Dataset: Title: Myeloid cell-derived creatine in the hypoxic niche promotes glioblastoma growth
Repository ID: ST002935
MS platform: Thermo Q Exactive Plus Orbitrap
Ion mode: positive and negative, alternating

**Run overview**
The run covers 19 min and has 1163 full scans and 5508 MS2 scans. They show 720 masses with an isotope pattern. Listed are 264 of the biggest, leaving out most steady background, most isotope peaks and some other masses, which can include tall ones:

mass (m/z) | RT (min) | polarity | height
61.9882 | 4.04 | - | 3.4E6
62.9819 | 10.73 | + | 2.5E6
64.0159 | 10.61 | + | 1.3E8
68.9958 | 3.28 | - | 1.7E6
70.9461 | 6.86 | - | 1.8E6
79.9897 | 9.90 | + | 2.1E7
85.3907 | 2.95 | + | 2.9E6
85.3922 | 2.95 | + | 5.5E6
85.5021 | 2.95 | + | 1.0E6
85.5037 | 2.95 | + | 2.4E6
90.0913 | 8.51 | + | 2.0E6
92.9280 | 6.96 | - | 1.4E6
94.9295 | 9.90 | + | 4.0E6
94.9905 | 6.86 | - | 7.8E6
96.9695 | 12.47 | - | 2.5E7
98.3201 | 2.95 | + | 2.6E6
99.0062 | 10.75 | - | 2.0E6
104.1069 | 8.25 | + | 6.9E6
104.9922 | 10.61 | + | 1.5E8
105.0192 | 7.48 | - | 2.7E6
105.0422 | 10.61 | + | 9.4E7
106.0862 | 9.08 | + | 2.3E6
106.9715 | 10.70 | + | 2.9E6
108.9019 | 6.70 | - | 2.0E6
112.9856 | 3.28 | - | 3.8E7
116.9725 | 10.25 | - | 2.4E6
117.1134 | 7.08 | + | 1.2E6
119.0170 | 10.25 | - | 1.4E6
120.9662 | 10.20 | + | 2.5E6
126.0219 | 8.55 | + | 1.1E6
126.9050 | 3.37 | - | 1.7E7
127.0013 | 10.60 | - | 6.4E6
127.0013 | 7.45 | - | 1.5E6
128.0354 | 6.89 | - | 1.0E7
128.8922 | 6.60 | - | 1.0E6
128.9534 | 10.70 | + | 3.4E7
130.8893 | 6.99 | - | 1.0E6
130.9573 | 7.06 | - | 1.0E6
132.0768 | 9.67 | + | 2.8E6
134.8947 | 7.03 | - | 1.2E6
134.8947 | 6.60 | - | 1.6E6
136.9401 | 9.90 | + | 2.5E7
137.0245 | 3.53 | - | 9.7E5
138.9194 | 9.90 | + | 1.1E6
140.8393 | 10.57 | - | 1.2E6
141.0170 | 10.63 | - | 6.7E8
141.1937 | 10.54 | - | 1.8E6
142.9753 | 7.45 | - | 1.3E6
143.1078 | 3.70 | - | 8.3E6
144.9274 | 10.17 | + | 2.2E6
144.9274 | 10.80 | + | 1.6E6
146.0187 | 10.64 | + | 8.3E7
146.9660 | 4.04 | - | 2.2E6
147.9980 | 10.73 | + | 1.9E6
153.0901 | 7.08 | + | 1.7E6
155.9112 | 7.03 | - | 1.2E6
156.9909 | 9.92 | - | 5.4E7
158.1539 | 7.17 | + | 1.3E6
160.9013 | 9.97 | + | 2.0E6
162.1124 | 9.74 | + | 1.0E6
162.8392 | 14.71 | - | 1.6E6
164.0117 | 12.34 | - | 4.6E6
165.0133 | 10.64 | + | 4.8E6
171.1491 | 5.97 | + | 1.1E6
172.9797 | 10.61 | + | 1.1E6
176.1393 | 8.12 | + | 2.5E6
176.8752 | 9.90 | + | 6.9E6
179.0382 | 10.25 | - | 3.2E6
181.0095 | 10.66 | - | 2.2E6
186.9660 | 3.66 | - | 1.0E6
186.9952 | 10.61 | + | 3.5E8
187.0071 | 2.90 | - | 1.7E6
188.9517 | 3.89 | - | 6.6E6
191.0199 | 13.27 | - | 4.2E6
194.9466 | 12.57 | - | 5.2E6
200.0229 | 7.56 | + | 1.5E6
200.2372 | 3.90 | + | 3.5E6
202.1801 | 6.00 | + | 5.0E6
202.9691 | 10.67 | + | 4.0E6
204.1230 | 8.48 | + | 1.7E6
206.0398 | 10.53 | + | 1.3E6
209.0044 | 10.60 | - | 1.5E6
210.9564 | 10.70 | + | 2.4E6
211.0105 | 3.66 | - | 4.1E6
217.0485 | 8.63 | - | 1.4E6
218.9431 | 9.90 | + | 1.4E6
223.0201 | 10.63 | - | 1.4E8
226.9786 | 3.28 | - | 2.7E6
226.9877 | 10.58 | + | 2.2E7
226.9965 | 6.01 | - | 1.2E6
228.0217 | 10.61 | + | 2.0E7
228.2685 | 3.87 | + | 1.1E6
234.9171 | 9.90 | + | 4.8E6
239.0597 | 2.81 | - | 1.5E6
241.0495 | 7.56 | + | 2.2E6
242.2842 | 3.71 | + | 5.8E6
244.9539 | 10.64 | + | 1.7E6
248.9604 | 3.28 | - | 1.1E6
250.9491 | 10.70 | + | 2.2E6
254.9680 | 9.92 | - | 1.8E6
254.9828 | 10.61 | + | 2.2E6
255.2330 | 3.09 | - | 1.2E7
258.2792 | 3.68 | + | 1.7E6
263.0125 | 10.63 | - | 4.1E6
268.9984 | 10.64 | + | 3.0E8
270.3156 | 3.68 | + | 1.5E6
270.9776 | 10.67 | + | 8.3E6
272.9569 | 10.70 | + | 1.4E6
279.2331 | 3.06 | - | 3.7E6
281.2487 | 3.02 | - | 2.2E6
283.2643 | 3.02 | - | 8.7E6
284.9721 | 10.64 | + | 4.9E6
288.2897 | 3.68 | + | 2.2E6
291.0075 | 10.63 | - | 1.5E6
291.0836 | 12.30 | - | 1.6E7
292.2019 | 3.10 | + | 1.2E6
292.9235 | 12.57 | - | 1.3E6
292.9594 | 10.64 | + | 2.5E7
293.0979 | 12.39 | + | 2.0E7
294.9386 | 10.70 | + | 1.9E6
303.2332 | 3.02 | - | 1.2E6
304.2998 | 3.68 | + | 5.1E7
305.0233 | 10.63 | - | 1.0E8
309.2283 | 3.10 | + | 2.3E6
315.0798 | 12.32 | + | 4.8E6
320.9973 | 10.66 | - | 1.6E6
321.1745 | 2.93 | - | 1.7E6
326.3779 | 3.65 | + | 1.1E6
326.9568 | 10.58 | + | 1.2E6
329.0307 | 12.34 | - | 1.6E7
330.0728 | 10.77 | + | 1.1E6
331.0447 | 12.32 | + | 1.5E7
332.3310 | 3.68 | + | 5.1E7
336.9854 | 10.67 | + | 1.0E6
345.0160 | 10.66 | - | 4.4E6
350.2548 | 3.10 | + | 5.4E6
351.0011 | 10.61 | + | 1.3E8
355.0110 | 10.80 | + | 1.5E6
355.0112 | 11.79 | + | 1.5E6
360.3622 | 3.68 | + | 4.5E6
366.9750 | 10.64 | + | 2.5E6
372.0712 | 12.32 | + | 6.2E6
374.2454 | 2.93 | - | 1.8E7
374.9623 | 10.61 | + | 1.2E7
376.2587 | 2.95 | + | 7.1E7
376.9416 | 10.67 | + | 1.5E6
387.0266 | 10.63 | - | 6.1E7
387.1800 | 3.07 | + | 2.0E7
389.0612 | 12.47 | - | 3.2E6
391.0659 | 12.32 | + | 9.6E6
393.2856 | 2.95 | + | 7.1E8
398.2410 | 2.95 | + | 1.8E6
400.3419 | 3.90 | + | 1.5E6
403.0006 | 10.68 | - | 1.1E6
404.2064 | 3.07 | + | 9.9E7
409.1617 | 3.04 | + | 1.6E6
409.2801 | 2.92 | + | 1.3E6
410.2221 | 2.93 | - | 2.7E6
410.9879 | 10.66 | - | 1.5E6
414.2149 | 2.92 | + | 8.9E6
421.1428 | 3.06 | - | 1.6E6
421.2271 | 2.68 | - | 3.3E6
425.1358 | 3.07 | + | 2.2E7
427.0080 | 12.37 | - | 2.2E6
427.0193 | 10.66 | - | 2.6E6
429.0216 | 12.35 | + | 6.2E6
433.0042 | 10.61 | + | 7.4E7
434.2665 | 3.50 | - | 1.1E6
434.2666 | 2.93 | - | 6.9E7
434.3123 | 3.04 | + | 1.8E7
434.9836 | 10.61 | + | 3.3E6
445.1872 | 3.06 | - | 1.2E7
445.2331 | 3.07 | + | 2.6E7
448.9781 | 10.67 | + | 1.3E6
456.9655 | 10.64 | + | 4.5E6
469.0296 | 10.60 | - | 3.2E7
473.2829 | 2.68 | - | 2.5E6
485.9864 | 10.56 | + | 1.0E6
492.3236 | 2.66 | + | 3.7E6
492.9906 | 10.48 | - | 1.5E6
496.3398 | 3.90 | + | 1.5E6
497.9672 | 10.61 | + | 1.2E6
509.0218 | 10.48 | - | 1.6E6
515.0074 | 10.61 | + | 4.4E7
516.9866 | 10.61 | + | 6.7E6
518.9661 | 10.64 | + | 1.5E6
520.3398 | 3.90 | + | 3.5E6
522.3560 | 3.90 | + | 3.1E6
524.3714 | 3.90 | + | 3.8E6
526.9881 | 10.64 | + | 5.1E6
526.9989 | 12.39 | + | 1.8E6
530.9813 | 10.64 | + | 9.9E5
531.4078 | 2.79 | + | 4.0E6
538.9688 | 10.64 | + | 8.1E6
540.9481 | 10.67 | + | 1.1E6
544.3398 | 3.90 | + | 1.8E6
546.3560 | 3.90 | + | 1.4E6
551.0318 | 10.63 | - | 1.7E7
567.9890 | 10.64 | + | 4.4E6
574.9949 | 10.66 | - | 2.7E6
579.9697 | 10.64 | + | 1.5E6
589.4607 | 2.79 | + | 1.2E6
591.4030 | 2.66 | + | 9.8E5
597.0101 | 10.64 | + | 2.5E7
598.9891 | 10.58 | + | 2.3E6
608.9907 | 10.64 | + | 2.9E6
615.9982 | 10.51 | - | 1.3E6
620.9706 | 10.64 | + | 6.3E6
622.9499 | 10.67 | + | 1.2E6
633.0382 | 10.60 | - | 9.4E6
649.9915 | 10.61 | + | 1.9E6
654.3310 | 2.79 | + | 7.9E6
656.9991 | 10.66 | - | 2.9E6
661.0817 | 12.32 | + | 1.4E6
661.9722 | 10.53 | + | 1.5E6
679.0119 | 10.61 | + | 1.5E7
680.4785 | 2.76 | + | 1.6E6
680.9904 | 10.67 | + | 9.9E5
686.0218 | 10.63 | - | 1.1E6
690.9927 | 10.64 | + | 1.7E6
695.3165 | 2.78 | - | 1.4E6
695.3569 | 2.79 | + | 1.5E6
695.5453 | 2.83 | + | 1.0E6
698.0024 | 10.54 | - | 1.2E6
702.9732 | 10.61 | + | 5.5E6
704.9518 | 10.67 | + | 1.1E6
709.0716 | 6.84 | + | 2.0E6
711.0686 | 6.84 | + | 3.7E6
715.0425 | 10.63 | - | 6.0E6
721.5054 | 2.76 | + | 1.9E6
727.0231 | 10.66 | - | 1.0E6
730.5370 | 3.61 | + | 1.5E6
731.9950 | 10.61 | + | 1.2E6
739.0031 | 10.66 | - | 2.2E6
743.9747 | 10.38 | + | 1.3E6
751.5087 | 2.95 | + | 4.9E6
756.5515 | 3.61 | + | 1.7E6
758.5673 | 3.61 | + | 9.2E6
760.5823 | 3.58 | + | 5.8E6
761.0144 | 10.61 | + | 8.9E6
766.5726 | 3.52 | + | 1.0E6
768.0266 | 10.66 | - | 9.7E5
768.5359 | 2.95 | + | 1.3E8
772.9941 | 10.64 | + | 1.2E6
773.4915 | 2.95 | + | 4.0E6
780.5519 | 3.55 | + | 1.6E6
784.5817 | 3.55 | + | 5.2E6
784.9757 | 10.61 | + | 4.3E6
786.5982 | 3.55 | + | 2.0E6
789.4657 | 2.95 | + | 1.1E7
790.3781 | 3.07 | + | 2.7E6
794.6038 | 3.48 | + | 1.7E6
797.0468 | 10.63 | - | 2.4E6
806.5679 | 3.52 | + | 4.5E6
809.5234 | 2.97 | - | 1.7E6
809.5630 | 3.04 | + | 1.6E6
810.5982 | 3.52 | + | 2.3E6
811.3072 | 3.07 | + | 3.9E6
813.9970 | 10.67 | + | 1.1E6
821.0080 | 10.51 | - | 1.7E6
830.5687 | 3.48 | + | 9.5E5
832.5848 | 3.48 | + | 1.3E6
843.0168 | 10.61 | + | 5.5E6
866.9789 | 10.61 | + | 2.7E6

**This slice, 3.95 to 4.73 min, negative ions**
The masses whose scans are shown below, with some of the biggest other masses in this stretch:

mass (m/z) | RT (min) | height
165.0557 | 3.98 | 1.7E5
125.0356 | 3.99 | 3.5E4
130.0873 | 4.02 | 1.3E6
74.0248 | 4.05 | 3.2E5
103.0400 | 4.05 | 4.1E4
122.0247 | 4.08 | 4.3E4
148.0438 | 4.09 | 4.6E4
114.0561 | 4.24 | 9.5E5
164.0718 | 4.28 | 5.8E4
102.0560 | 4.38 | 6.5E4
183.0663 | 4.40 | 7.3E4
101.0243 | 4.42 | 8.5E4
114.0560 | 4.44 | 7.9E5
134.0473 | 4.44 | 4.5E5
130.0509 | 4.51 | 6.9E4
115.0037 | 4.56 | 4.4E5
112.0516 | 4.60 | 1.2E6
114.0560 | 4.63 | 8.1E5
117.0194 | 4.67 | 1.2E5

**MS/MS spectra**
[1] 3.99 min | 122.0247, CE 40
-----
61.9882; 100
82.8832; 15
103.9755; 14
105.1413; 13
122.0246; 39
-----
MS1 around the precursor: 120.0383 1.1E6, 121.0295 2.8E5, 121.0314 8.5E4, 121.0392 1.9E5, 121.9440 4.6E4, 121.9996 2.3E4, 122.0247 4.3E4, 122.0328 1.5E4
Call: Composition C6H4NO2-; not identified further. Some main peaks are unassigned, so the spectrum may be mixed. The spectrum may be mixed.

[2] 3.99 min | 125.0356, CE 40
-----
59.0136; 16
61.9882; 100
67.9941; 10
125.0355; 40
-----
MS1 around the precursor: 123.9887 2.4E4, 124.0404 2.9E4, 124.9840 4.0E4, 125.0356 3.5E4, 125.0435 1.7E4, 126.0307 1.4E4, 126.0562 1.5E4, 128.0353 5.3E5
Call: Ion formula probably C5H5N2O2-. Some main peaks are unassigned, so the spectrum may be mixed. The spectrum may be mixed.

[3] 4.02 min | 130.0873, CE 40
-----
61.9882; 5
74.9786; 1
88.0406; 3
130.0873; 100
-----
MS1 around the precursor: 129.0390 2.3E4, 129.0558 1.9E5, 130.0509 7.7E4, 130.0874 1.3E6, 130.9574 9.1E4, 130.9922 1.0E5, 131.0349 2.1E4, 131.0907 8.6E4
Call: Composition C6H12NO2-; not identified further.

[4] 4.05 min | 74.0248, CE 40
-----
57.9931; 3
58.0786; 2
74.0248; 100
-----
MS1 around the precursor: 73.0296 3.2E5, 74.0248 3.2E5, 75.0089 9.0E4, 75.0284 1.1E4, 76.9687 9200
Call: Ion formula probably C2H4NO2-. Confidence 0.72.
Structure candidates for C2H5NO2 [M-H]-, most likely first:
- Acetohydroxamic acid, CC(=O)NO (29%)
- other (71%)
Peaks:
- 57.9931 CNO2- loss of CH4
- 74.0248 C2H4NO2- precursor

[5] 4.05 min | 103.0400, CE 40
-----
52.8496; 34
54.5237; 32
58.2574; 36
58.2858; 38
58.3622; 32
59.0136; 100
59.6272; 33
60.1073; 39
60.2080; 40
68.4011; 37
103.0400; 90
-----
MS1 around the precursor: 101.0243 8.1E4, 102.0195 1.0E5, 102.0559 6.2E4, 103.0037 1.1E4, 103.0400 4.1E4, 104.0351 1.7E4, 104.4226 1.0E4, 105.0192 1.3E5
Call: Composition C4H7O3-; not identified further. A better scan would help confirm this. Some main peaks are unassigned, so the spectrum may be mixed.

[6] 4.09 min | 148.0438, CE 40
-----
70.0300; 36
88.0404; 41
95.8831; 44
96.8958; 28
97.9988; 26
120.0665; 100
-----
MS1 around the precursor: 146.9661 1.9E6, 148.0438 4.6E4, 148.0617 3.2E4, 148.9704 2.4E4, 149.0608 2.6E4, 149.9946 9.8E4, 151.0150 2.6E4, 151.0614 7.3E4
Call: Composition C5H10NO2S-; not identified further. A better scan would help confirm this. Some main peaks are unassigned, so the spectrum may be mixed.

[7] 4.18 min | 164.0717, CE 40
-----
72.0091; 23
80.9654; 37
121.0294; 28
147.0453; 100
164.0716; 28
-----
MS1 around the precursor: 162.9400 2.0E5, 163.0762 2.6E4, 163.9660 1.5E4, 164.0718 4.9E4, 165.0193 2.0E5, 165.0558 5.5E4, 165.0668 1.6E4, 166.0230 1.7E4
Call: [M-H]- of C9H11NO2; probably Phenylalanine, NC(Cc1ccccc1)C(=O)O or a near isomer. Confidence 0.86.
Structure candidates for C9H11NO2 [M-H]-, most likely first:
- Phenylalanine, NC(Cc1ccccc1)C(=O)O (46%)
- other (54%)
Peaks:
- 72.0091 C2H2NO2- loss of C7H8
- 121.0294 C7H5O2- loss of C2H5N
- 147.0453 C9H7O2- loss of NH3
- 164.0716 C9H10NO2- precursor

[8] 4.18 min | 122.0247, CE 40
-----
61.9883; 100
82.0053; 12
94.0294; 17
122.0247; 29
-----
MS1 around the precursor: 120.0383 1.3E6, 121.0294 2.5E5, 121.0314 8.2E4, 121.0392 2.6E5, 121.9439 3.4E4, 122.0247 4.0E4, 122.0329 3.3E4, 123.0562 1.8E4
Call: Composition C6H4NO2-; not identified further. A better scan would help confirm this. The spectrum may be mixed.

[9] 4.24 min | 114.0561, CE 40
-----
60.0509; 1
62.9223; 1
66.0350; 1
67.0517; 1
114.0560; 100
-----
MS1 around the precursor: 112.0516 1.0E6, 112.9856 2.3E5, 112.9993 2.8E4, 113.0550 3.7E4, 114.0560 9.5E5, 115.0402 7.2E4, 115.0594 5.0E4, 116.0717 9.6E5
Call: C5H8NO2-; most likely C5H9NO2 as [M-H]-. No structure assigned.

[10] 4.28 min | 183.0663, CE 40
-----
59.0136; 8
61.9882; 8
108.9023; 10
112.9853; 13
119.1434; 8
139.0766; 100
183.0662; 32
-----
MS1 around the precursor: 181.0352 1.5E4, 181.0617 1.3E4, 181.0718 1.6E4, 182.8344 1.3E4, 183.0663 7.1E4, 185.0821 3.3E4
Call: C9H11O4-; most likely C9H12O4 as [M-H]-. No structure assigned. Confidence 0.97.
Peaks:
- 59.0136 C2H3O2-
- 139.0766 C8H11O2- loss of CO2
- 183.0662 C9H11O4- precursor

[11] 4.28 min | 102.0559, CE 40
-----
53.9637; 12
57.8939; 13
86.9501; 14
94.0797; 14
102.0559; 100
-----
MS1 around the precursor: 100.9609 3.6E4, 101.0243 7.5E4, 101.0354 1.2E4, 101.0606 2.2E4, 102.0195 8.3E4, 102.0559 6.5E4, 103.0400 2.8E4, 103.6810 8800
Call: Ion formula probably C4H8NO2-. The spectrum may be mixed.

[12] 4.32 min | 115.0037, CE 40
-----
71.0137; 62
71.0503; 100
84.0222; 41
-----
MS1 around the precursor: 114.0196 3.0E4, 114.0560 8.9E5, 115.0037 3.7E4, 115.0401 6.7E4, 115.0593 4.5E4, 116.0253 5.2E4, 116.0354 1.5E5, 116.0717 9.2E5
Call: Composition C4H3O4-; not identified further. The spectrum may be mixed.

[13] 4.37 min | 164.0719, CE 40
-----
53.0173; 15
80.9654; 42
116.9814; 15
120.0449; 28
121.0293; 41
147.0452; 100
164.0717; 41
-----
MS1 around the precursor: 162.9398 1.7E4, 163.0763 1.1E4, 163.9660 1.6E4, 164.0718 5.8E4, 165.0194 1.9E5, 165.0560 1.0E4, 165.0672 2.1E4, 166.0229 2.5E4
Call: [M-H]- of C9H11NO2; probably Phenylalanine, NC(Cc1ccccc1)C(=O)O or a near isomer. Confidence 0.81.
Structure candidates for C9H11NO2 [M-H]-, most likely first:
- Phenylalanine, NC(Cc1ccccc1)C(=O)O (44%)
- other (56%)
Peaks:
- 120.0449 C7H6NO- loss of C2H4O
- 121.0293 C7H5O2- loss of C2H5N
- 147.0452 C9H7O2- loss of NH3
- 164.0717 C9H10NO2- precursor

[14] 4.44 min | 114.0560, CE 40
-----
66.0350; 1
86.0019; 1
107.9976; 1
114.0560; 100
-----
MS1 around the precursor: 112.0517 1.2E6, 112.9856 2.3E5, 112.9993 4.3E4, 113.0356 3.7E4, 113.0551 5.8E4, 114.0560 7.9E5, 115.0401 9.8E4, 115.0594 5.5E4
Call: C5H8NO2-; most likely C5H9NO2 as [M-H]-. No structure assigned.

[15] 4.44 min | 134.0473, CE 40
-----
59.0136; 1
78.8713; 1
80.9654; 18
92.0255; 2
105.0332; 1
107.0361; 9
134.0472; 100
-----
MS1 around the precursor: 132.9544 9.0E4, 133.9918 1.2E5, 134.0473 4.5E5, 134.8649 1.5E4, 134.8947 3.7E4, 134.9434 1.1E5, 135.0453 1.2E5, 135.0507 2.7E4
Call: Composition C5H4N5-; not identified further.

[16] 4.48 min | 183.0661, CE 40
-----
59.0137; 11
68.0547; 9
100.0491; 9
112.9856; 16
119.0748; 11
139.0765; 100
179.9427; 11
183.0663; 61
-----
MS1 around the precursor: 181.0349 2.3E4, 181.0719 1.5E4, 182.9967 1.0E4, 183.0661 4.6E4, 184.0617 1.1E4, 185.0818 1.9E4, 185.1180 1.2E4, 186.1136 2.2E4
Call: C9H11O4-; most likely C9H12O4 as [M-H]-. No structure assigned. A better scan would help confirm this. Confidence 0.83.
Peaks:
- 59.0137 C2H3O2-
- 139.0765 C8H11O2- loss of CO2
- 183.0663 C9H11O4- precursor

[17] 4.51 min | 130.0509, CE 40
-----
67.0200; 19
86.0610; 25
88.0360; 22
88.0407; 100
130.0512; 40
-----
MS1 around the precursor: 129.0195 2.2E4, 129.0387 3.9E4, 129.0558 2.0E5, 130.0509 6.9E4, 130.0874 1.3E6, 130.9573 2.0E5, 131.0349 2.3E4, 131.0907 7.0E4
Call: C5H8NO3-; most likely C5H9NO3 as [M-H]-. No structure assigned. Confidence 0.80. The spectrum may be mixed.
Structure candidates for C5H9NO3 [M-H]-, most likely first:
- N-Acetyl-beta-alanine, CC(=O)NCCC(=O)O (34%)
- 2-[acetyl(methyl)amino]acetic acid, CC(=O)N(C)CC(=O)O (7%)
- 4-amino-3-oxopentanoic acid, CC(N)C(=O)CC(=O)O (5%)
- other (54%)
Peaks:
- 86.0610 C4H8NO- loss of CO2
- 88.0407 C3H6NO2- loss of C2H2O
- 130.0512 C5H8NO3- precursor

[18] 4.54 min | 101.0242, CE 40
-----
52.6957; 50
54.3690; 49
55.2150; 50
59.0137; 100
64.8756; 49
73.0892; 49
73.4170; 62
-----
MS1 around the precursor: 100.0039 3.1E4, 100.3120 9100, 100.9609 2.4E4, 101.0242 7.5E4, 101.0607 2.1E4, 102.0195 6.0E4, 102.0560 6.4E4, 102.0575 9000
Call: Composition C4H5O3-; not identified further. A better scan would help confirm this. Some main peaks are unassigned, so the spectrum may be mixed.

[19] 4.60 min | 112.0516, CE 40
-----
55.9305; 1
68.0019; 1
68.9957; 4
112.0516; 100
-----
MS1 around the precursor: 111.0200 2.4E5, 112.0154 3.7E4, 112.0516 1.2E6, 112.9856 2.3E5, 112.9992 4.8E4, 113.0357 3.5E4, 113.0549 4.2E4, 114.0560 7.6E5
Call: Ion formula probably C4H6N3O-.

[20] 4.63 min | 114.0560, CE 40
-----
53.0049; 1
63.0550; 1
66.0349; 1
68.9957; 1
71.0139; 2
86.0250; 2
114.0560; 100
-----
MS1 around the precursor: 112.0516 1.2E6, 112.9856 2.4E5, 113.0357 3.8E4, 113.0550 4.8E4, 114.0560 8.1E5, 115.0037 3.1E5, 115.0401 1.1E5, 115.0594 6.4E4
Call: Composition C5H8NO2-; not identified further. Confidence 0.94.
Peaks:
- 66.0349 C4H4N- loss of CH4O2
- 71.0139 C3H3O2- loss of C2H5N
- 86.0250 C3H4NO2- loss of C2H4
- 114.0560 C5H8NO2- precursor

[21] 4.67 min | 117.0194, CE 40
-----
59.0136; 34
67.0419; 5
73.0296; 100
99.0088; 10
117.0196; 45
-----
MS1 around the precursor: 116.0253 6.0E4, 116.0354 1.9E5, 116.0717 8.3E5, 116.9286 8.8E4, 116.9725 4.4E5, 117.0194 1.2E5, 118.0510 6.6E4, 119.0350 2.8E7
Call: Composition C4H5O4-; not identified further. Confidence 1.00.
Peaks:
- 59.0136 C2H3O2- loss of C2H2O2
- 73.0296 C3H5O2- loss of CO2
- 99.0088 C4H3O3- loss of H2O
- 117.0196 C4H5O4- precursor

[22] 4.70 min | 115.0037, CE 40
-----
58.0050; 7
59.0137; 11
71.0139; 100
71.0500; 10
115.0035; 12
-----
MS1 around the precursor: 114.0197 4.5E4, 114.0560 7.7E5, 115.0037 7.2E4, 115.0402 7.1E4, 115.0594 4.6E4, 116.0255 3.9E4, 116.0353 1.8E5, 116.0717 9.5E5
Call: Composition C4H3O4-; not identified further. Confidence 1.00.
Peaks:
- 59.0137 C2H3O2- loss of C2O2
- 71.0139 C3H3O2- loss of CO2
- 115.0035 C4H3O4- precursor

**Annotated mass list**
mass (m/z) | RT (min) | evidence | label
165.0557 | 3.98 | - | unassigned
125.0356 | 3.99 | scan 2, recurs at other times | tentatively C5H5N2O2- (the spectrum may be mixed) (perhaps background, or a peak's tail)
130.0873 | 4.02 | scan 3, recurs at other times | probably C6H12NO2- (perhaps background, or a peak's tail)
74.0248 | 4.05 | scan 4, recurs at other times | tentatively C2H4NO2- (perhaps background, or a peak's tail)
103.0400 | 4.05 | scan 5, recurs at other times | probably C4H7O3- (the spectrum may be mixed) (perhaps background, or a peak's tail)
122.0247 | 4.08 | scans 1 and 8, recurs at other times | probably C6H4NO2- (the spectrum may be mixed) (perhaps background, or a peak's tail)
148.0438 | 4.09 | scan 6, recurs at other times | probably C5H10NO2S- (the spectrum may be mixed) (perhaps background, or a peak's tail)
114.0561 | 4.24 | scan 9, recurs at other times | probably C5H9NO2 [M-H]- (perhaps background, or a peak's tail)
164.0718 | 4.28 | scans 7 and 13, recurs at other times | likely Phenylalanine or an isomer, C9H11NO2 [M-H]- (perhaps background, or a peak's tail)
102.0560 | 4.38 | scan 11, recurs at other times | tentatively C4H8NO2- (the spectrum may be mixed) (perhaps background, or a peak's tail)
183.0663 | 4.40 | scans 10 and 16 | probably C9H12O4 [M-H]-
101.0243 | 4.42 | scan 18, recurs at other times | probably C4H5O3- (the spectrum may be mixed) (perhaps background, or a peak's tail)
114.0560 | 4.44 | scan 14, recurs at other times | probably C5H9NO2 [M-H]- (perhaps background, or a peak's tail)
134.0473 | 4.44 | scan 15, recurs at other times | probably C5H4N5- (perhaps background, or a peak's tail)
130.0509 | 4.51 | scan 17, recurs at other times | probably C5H9NO3 [M-H]- (the spectrum may be mixed) (perhaps background, or a peak's tail)
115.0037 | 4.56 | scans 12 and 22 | probably C4H3O4- (the spectrum may be mixed)
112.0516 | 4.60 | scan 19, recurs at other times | tentatively C4H6N3O- (perhaps background, or a peak's tail)
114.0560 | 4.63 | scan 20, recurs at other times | C5H8NO2- (perhaps background, or a peak's tail)
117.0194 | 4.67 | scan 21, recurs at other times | C4H5O4- (perhaps background, or a peak's tail)